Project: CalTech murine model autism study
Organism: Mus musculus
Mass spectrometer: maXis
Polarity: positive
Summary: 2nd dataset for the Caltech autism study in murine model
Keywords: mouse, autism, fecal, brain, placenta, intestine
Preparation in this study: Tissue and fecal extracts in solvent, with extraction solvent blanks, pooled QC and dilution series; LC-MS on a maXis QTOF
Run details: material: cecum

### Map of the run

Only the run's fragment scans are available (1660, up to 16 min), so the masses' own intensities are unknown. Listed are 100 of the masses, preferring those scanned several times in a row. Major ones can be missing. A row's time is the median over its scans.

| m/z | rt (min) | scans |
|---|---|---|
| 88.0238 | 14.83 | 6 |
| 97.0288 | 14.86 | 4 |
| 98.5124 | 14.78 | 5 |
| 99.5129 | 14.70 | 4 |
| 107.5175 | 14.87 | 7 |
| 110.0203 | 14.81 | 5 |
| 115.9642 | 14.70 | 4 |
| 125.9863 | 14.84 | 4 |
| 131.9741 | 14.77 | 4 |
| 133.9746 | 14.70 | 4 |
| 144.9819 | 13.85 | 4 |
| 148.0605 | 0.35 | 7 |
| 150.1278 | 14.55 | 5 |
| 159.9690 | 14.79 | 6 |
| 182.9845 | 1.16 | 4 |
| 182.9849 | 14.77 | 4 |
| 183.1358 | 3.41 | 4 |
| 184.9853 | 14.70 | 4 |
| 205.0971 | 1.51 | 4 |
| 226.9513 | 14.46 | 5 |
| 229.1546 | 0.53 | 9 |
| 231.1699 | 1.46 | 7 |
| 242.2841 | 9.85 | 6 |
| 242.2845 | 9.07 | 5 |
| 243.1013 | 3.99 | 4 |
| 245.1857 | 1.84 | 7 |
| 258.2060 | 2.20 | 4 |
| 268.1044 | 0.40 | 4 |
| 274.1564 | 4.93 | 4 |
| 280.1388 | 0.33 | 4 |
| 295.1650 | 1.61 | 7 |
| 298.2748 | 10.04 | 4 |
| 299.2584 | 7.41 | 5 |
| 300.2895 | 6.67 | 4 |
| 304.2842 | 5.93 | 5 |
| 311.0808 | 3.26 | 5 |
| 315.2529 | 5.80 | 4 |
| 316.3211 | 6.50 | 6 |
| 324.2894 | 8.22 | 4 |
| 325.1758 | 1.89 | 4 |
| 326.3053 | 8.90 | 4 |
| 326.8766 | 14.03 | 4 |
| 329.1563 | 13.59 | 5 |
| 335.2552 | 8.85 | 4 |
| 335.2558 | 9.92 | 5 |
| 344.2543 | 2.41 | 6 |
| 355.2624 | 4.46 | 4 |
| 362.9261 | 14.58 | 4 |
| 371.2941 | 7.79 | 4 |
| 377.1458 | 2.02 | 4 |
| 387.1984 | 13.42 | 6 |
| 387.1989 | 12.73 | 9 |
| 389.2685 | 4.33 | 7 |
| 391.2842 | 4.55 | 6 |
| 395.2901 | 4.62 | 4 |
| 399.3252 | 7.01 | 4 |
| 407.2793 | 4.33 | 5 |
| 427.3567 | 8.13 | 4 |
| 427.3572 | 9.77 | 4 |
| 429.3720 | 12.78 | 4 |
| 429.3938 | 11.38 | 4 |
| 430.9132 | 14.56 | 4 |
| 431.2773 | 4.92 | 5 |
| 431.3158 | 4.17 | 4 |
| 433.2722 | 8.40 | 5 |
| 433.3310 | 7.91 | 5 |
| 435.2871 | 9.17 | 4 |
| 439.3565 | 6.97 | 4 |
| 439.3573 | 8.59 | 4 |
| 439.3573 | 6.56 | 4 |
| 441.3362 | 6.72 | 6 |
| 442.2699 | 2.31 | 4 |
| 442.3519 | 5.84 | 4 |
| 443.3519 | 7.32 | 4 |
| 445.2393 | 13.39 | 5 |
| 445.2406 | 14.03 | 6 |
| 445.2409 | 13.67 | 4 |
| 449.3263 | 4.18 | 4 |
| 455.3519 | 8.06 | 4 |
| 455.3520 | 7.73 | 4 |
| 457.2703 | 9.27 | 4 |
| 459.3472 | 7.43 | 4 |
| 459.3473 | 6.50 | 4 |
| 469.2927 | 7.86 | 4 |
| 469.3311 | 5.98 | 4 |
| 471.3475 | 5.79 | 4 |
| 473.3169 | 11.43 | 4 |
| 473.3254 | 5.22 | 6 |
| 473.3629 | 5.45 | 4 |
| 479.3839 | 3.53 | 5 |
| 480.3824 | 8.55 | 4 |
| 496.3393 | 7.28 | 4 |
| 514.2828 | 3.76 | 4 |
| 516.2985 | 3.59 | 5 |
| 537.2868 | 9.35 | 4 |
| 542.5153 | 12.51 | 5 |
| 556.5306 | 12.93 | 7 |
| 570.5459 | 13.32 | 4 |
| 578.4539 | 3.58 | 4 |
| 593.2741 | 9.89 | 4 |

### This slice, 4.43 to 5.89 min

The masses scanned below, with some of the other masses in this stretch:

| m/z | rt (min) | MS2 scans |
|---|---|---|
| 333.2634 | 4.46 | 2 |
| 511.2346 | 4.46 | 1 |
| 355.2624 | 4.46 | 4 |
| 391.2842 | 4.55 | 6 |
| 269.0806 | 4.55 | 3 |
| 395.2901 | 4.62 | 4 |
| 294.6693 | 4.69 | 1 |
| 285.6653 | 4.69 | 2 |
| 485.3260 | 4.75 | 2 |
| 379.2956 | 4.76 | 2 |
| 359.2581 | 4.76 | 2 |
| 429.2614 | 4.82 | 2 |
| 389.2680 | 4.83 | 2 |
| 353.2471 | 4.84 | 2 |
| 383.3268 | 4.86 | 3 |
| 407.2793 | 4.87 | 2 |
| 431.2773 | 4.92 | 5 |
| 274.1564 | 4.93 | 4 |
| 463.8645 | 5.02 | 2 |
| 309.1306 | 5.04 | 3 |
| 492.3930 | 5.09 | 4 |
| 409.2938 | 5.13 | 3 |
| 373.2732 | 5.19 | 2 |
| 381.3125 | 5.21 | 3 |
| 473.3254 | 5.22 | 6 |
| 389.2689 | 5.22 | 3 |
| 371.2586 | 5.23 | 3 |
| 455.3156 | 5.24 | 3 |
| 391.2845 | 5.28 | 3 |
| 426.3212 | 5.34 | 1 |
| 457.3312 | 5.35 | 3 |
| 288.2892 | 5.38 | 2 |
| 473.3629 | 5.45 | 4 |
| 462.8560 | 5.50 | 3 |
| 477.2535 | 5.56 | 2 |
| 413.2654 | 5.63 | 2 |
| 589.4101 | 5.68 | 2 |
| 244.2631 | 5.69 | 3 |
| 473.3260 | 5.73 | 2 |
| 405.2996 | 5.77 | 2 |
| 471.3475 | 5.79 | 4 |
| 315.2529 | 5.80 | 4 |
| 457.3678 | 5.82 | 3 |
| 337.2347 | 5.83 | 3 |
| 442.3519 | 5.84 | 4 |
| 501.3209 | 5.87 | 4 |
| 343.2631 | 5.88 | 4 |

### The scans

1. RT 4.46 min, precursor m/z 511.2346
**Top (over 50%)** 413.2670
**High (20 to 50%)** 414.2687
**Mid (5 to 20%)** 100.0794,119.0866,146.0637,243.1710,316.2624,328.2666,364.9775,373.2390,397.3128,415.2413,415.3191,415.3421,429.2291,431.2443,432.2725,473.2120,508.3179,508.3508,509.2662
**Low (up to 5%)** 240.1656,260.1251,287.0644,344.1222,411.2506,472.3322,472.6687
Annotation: Tentative composition C24H40NaO8S+.
Fragment ions:
- m/z 119.0866 C9H11+
- m/z 243.1710 C15H24NaO+
- m/z 413.2670 C24H38NaO4+ (H2O4S lost)
- m/z 415.2413 C23H36NaO5+ (CH4O3S lost)

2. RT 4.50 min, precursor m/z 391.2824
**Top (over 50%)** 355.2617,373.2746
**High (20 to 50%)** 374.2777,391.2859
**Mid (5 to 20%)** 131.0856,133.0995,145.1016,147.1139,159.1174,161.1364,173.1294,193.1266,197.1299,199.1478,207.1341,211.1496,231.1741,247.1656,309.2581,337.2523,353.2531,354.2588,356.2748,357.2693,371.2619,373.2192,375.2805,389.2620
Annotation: Composition C24H39O4+; not identified further. Likely class: Steroids and steroid derivatives.
Structure candidates, most likely first:
- 6% 3beta-Hydroxy-11-oxo-5beta-cholan-24-oic Acid, CC(CCC(=O)O)C1CCC2C3CCC4CC(O)CCC4(C)C3C(=O)CC12C as [M+H]+
- 4% cholic acid, CC(CCC(=O)O)C1CCC2C3C(O)CC4CC(O)CCC4(C)C3CC(O)C12C as [M+H-H2O]+
- 4% 3a,7k-chenodeoxy-cholic-acid, CC(CCC(=O)O)C1CCC2C3C(=O)CC4CC(O)CCC4(C)C3CCC12C as [M+H]+
- 86% other
Fragment ions:
- m/z 131.0856 C10H11+
- m/z 145.1016 C11H13+
- m/z 159.1174 C12H15+
- m/z 199.1478 C15H19+ (C9H20O4 lost)
- m/z 231.1741 C16H23O+ (C8H16O3 lost)
- m/z 309.2581 C23H33+
- m/z 337.2523 C24H33O+ (3 H2O lost)
- m/z 355.2617 C24H35O2+ (2 H2O lost)
- m/z 373.2746 C24H37O3+ (H2O lost)
- m/z 391.2859 C24H39O4+ precursor

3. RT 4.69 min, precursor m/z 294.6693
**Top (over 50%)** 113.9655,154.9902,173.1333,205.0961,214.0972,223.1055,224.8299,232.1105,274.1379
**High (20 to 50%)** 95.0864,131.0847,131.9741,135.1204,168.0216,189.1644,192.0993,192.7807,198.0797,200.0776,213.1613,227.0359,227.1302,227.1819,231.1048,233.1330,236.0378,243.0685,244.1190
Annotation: Formula: undetermined. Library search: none.

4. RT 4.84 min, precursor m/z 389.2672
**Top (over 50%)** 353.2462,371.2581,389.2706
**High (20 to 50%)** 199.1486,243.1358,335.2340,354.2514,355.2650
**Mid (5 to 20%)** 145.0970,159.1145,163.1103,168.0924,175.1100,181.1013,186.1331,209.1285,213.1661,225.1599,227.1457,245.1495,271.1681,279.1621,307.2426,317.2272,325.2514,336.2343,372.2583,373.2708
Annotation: Composition C24H37O4+; not identified further.
Fragment ions:
- m/z 163.1103 C11H15O+
- m/z 175.1100 C12H15O+
- m/z 181.1013 C14H13+
- m/z 199.1486 C15H19+ (C9H18O4 lost)
- m/z 243.1358 C16H19O2+ (C8H18O2 lost)
- m/z 271.1681 C18H23O2+ (C6H14O2 lost)
- m/z 307.2426 C23H31+
- m/z 317.2272 C24H29+
- m/z 325.2514 C23H33O+ (CH2O2 + H2O lost)
- m/z 335.2340 C24H31O+ (3 H2O lost)
- m/z 353.2462 C24H33O2+ (2 H2O lost)
- m/z 371.2581 C24H35O3+ (H2O lost)
- m/z 389.2706 C24H37O4+ precursor

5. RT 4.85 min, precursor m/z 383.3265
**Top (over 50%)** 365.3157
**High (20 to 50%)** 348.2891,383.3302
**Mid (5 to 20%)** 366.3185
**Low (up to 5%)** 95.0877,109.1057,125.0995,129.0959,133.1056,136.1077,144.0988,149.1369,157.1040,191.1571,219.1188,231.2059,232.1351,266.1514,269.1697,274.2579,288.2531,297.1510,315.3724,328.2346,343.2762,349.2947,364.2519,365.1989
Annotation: Likely formula C22H42N2O3 ([M+H]+, ion C22H43N2O3+).
Fragment ions:
- m/z 348.2891 C22H38NO2+ (H2O + NH3 lost)
- m/z 365.3157 C22H41N2O2+ (H2O lost)
- m/z 383.3302 C22H43N2O3+ precursor

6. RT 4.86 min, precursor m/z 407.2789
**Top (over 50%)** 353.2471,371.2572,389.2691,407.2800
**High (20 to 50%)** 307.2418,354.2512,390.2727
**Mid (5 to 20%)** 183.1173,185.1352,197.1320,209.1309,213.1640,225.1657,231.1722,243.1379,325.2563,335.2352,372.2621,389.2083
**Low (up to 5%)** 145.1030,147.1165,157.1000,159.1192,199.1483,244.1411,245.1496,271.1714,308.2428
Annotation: C24H38O5, [M+H]+: 3-alpha-7-beta-12-keto or an isomer (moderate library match). CC(CCC(=O)O)C1CCC2C3C(O)CC4CC(O)CCC4(C)C3CC(=O)C12C.
Fragment ions:
- m/z 147.1165 C11H15+
- m/z 157.1000 C12H13+
- m/z 183.1173 C14H15+
- m/z 197.1320 C15H17+
- m/z 199.1483 C15H19+
- m/z 213.1640 C16H21+ (C8H18O5 lost)
- m/z 231.1722 C16H23O+ (C8H16O4 lost)
- m/z 307.2418 C23H31+
- m/z 353.2471 C24H33O2+ (3 H2O lost)
- m/z 371.2572 C24H35O3+ (2 H2O lost)
- m/z 389.2691 C24H37O4+ (H2O lost)
- m/z 407.2800 C24H39O5+ precursor

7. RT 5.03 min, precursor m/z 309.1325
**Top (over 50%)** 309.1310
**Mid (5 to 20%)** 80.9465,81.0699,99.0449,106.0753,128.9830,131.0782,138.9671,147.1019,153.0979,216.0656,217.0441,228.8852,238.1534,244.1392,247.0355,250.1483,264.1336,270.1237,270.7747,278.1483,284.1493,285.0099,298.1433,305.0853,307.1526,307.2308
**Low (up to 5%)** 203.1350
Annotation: Tentative composition C14H22NaO6+. This ion alone may not settle the call.

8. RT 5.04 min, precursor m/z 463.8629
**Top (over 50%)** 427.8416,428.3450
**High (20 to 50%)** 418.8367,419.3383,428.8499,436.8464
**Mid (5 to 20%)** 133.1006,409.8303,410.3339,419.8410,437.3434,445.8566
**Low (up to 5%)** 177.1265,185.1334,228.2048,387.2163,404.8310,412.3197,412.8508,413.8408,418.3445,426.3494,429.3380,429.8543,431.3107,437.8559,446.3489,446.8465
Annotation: Precursor loses 2 H2O to 427.8416. By mass alone: 133.1006 C10H13+. Formula: undetermined. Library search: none.

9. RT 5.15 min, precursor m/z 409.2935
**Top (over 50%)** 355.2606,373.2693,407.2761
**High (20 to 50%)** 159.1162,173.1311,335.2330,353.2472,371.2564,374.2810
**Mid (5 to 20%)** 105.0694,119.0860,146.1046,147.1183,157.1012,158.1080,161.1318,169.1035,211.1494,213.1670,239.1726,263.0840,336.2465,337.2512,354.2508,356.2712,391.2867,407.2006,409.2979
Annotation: Likely Muricholic acid, CC(CCC(=O)O)C1CCC2C3C(O)C(O)C4CC(O)CCC4(C)C3CCC12C or a close isomer (C24H40O5, [M+H]+).

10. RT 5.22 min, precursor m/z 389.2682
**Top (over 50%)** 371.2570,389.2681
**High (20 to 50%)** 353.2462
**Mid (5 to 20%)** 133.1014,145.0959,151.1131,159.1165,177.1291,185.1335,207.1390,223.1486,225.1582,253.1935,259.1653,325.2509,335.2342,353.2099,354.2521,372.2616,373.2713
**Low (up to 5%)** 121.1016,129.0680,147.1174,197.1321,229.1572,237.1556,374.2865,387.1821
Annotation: Composition C24H37O4+; not identified further.
Fragment ions:
- m/z 121.1016 C9H13+
- m/z 133.1014 C10H13+
- m/z 147.1174 C11H15+
- m/z 159.1165 C12H15+
- m/z 185.1335 C14H17+
- m/z 197.1321 C15H17+ (C9H20O4 lost)
- m/z 207.1390 C13H19O2+ (C11H18O2 lost)
- m/z 229.1572 C16H21O+ (C8H16O3 lost)
- m/z 253.1935 C19H25+ (C5H12O4 lost)
- m/z 325.2509 C23H33O+ (CH2O2 + H2O lost)
- m/z 335.2342 C24H31O+ (3 H2O lost)
- m/z 353.2462 C24H33O2+ (2 H2O lost)
- m/z 371.2570 C24H35O3+ (H2O lost)
- m/z 389.2681 C24H37O4+ precursor

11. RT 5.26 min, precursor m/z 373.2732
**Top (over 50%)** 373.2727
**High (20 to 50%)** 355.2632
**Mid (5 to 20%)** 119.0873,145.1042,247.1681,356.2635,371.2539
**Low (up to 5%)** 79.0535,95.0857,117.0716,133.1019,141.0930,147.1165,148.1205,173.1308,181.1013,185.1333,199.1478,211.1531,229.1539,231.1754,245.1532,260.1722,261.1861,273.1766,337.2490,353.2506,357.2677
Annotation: Appears at about the same time as scan 9, and the two masses fit one molecule, C24H40O5, as [M+H]+ there and [M+H-2H2O]+ here. That would make the ion C24H37O3+.
Fragment ions:
- m/z 79.0535 C6H7+
- m/z 95.0857 C7H11+
- m/z 133.1019 C10H13+
- m/z 147.1165 C11H15+
- m/z 173.1308 C13H17+
- m/z 181.1013 C14H13+
- m/z 185.1333 C14H17+ (C10H20O3 lost)
- m/z 199.1478 C15H19+ (C9H18O3 lost)
- m/z 231.1754 C16H23O+ (C8H14O2 lost)
- m/z 245.1532 C16H21O2+ (C8H16O lost)
- m/z 247.1681 C16H23O2+ (C8H14O lost)
- m/z 261.1861 C17H25O2+ (C7H12O lost)
- m/z 355.2632 C24H35O2+ (H2O lost)
- m/z 373.2727 C24H37O3+ precursor

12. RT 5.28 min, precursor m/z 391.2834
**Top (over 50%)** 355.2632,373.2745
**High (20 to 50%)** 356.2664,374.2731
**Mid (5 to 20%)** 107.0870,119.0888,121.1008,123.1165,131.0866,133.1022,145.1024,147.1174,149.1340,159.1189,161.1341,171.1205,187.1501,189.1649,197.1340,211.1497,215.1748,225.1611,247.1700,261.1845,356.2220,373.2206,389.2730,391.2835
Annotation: Composition C24H39O4+; not identified further.
Fragment ions:
- m/z 121.1008 C9H13+
- m/z 123.1165 C9H15+
- m/z 131.0866 C10H11+
- m/z 133.1022 C10H13+
- m/z 147.1174 C11H15+
- m/z 189.1649 C14H21+
- m/z 247.1700 C16H23O2+ (C8H16O2 lost)
- m/z 261.1845 C17H25O2+ (C7H14O2 lost)
- m/z 355.2632 C24H35O2+ (2 H2O lost)
- m/z 373.2745 C24H37O3+ (H2O lost)
- m/z 391.2835 C24H39O4+ precursor

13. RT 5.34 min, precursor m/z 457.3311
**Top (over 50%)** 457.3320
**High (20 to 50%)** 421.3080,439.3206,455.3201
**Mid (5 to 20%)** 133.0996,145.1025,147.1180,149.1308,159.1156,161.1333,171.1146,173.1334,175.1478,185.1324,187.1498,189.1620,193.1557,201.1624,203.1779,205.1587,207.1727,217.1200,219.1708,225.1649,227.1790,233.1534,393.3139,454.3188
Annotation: Composition C29H45O4+; not identified further.
Fragment ions:
- m/z 133.0996 C10H13+
- m/z 159.1156 C12H15+
- m/z 161.1333 C12H17+
- m/z 173.1334 C13H17+
- m/z 175.1478 C13H19+
- m/z 185.1324 C14H17+
- m/z 189.1620 C14H21+
- m/z 201.1624 C15H21+
- m/z 203.1779 C15H23+
- m/z 205.1587 C14H21O+
- m/z 207.1727 C14H23O+
- m/z 217.1200 C14H17O2+
- m/z 225.1649 C17H21+
- m/z 227.1790 C17H23+
- m/z 233.1534 C15H21O2+
- m/z 393.3139 C28H41O+ (CH2O2 + H2O lost)
- m/z 421.3080 C29H41O2+ (2 H2O lost)
- m/z 439.3206 C29H43O3+ (H2O lost)
- m/z 457.3320 C29H45O4+ precursor

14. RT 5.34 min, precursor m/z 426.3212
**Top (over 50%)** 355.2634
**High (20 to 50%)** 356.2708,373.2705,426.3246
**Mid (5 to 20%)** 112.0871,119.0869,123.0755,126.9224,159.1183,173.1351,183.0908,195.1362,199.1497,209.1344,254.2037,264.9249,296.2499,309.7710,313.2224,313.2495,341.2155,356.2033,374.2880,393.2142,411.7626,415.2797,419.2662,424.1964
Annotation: Likely cholic acid, CC(CCC(=O)O)C1CCC2C3C(O)CC4CC(O)CCC4(C)C3CC(O)C12C or a close isomer (C24H40O5, [M+NH4]+). Likely class: Steroids and steroid derivatives.
Structure candidates for C24H40O5 [M+NH4]+, most likely first:
- 4% cholic acid, CC(CCC(=O)O)C1CCC2C3C(O)CC4CC(O)CCC4(C)C3CC(O)C12C
- 3% 1beta,3alpha,7alpha-Trihydroxy-5beta-cholan-24-oic Acid, CC(CCC(=O)O)C1CCC2C3C(O)CC4CC(O)CC(O)C4(C)C3CCC12C
- 3% Haemulcholate, CC(C(O)CC(=O)O)C1CCC2C3C(O)CC4CC(O)CCC4(C)C3CCC12C
- 90% other
Fragment ions:
- m/z 195.1362 C12H19O2+
- m/z 313.2495 C22H33O+
- m/z 355.2634 C24H35O2+
- m/z 373.2705 C24H37O3+ (2 H2O + NH3 lost)
- m/z 374.2880 C20H40NO5+ (C4H4 lost)
- m/z 426.3246 C24H44NO5+ precursor

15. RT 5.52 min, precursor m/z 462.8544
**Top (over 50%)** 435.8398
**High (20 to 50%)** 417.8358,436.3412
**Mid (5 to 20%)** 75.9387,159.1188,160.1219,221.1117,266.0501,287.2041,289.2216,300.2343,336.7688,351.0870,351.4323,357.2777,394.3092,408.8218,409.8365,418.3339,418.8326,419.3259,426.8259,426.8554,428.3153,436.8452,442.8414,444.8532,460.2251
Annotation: Precursor loses 3 H2O to 408.8218. Formula: undetermined. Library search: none.

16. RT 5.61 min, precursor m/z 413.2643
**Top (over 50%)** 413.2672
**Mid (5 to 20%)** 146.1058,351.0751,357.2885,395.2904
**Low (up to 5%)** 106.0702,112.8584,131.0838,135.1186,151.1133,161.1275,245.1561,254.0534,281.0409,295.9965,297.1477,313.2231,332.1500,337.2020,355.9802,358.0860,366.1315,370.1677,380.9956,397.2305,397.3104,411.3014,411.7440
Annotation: Composition C24H38NaO4+; not identified further. This ion alone may not settle the call.

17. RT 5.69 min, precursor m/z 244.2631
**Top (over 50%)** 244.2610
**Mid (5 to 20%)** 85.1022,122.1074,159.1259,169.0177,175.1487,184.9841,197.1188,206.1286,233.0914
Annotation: Tentative composition C15H34NO+.

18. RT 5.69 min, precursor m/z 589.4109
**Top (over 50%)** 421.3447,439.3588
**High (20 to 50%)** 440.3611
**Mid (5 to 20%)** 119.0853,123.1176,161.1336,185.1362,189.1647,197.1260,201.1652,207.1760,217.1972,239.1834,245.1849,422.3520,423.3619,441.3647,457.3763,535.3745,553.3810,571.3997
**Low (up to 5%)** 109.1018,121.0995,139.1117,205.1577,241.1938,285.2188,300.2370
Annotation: Likely formula C35H56O7 ([M+H]+, ion C35H57O7+).
Fragment ions:
- m/z 109.1018 C8H13+
- m/z 119.0853 C9H11+
- m/z 123.1176 C9H15+
- m/z 139.1117 C9H15O+
- m/z 189.1647 C14H21+
- m/z 205.1577 C14H21O+
- m/z 241.1938 C18H25+
- m/z 285.2188 C20H29O+
- m/z 421.3447 C30H45O+ (C5H12O6 lost)
- m/z 423.3619 C30H47O+ (C5H10O6 lost)
- m/z 439.3588 C30H47O2+ (C5H10O5 lost)
- m/z 535.3745 C35H51O4+ (3 H2O lost)
- m/z 571.3997 C35H55O6+ (H2O lost)

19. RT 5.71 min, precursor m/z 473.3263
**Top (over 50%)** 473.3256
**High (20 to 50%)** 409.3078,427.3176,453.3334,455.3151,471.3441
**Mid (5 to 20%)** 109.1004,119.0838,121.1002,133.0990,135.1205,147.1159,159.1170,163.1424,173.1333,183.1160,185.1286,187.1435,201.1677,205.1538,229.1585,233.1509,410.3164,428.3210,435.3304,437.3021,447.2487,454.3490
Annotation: Composition C29H45O5+; not identified further.
Fragment ions:
- m/z 109.1004 C8H13+
- m/z 121.1002 C9H13+
- m/z 147.1159 C11H15+
- m/z 159.1170 C12H15+
- m/z 173.1333 C13H17+
- m/z 183.1160 C14H15+
- m/z 229.1585 C16H21O+
- m/z 409.3078 C28H41O2+ (CH2O2 + H2O lost)
- m/z 427.3176 C28H43O3+ (CH2O2 lost)
- m/z 437.3021 C29H41O3+ (2 H2O lost)
- m/z 455.3151 C29H43O4+ (H2O lost)
- m/z 473.3256 C29H45O5+ precursor

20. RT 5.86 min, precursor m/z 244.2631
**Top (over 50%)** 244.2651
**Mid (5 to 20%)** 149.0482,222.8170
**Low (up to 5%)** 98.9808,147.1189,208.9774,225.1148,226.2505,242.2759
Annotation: Tentative composition C15H34NO+.

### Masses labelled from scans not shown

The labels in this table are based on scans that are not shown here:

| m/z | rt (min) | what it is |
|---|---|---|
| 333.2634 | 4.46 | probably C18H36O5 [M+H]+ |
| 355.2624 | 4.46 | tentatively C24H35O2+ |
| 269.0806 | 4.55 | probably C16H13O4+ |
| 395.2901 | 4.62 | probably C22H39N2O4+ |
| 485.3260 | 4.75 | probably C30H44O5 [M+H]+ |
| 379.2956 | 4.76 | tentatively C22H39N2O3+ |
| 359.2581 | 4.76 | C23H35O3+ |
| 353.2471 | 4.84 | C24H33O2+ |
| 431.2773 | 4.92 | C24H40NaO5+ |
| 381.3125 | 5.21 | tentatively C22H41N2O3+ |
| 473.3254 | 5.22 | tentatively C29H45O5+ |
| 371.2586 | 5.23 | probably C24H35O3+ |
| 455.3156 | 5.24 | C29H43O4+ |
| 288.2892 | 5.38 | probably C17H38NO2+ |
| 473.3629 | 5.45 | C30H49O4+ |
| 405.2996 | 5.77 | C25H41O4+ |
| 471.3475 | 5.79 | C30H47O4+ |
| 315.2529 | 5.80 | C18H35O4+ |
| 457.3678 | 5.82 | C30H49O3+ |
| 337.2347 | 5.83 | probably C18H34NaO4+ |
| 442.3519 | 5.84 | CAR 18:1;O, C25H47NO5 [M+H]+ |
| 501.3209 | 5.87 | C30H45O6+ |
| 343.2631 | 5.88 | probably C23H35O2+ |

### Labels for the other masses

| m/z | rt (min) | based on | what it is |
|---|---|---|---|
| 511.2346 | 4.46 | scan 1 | tentatively C24H40NaO8S+ |
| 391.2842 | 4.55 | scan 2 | C24H39O4+ |
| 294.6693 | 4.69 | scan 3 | unassigned |
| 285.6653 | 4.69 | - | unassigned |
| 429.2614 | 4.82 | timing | probably [M+Na]+ of the molecule that gives 407.2793 (tentatively 3-alpha-7-beta-12-keto or an isomer) |
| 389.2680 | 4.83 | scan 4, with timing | probably [M+H-H2O]+ of the molecule that gives 407.2793 (tentatively 3-alpha-7-beta-12-keto or an isomer) |
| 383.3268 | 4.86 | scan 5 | probably C22H42N2O3 [M+H]+ |
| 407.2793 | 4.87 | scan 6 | tentatively 3-alpha-7-beta-12-keto or an isomer, C24H38O5 [M+H]+ |
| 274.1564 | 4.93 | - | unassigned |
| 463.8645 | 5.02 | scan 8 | unassigned |
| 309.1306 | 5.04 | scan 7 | tentatively C14H22NaO6+ |
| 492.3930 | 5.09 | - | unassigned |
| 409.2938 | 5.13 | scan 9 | likely Muricholic acid or an isomer, C24H40O5 [M+H]+ |
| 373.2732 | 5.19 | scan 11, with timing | probably [M+H-2H2O]+ of the molecule that gives 409.2938 (likely Muricholic acid or an isomer) |
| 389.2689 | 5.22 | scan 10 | C24H37O4+ |
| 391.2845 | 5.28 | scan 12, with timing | probably [M+H-H2O]+ of the molecule that gives 426.3212 (likely cholic acid or an isomer) |
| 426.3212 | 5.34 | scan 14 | likely cholic acid or an isomer, C24H40O5 [M+NH4]+ |
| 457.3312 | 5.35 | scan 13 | C29H45O4+ |
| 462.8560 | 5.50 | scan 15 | unassigned |
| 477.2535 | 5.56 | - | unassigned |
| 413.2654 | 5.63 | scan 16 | probably C24H38NaO4+ |
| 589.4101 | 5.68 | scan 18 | probably C35H56O7 [M+H]+ |
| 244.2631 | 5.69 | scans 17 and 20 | tentatively C15H34NO+ |
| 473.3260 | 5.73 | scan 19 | C29H45O5+ |

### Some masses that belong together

- At 4.87 min, 3 masses probably come from one molecule, tentatively 3-alpha-7-beta-12-keto or an isomer (C24H38O5): 407.2793 [M+H]+, 429.2614 [M+Na]+ and 389.2680 [M+H-H2O]+.
- At 5.13 min, 2 masses probably come from one molecule, likely Muricholic acid or an isomer (C24H40O5): 409.2938 [M+H]+ and 373.2732 [M+H-2H2O]+.
- At 5.34 min, 2 masses probably come from one molecule, likely cholic acid or an isomer (C24H40O5): 426.3212 [M+NH4]+ and 391.2845 [M+H-H2O]+.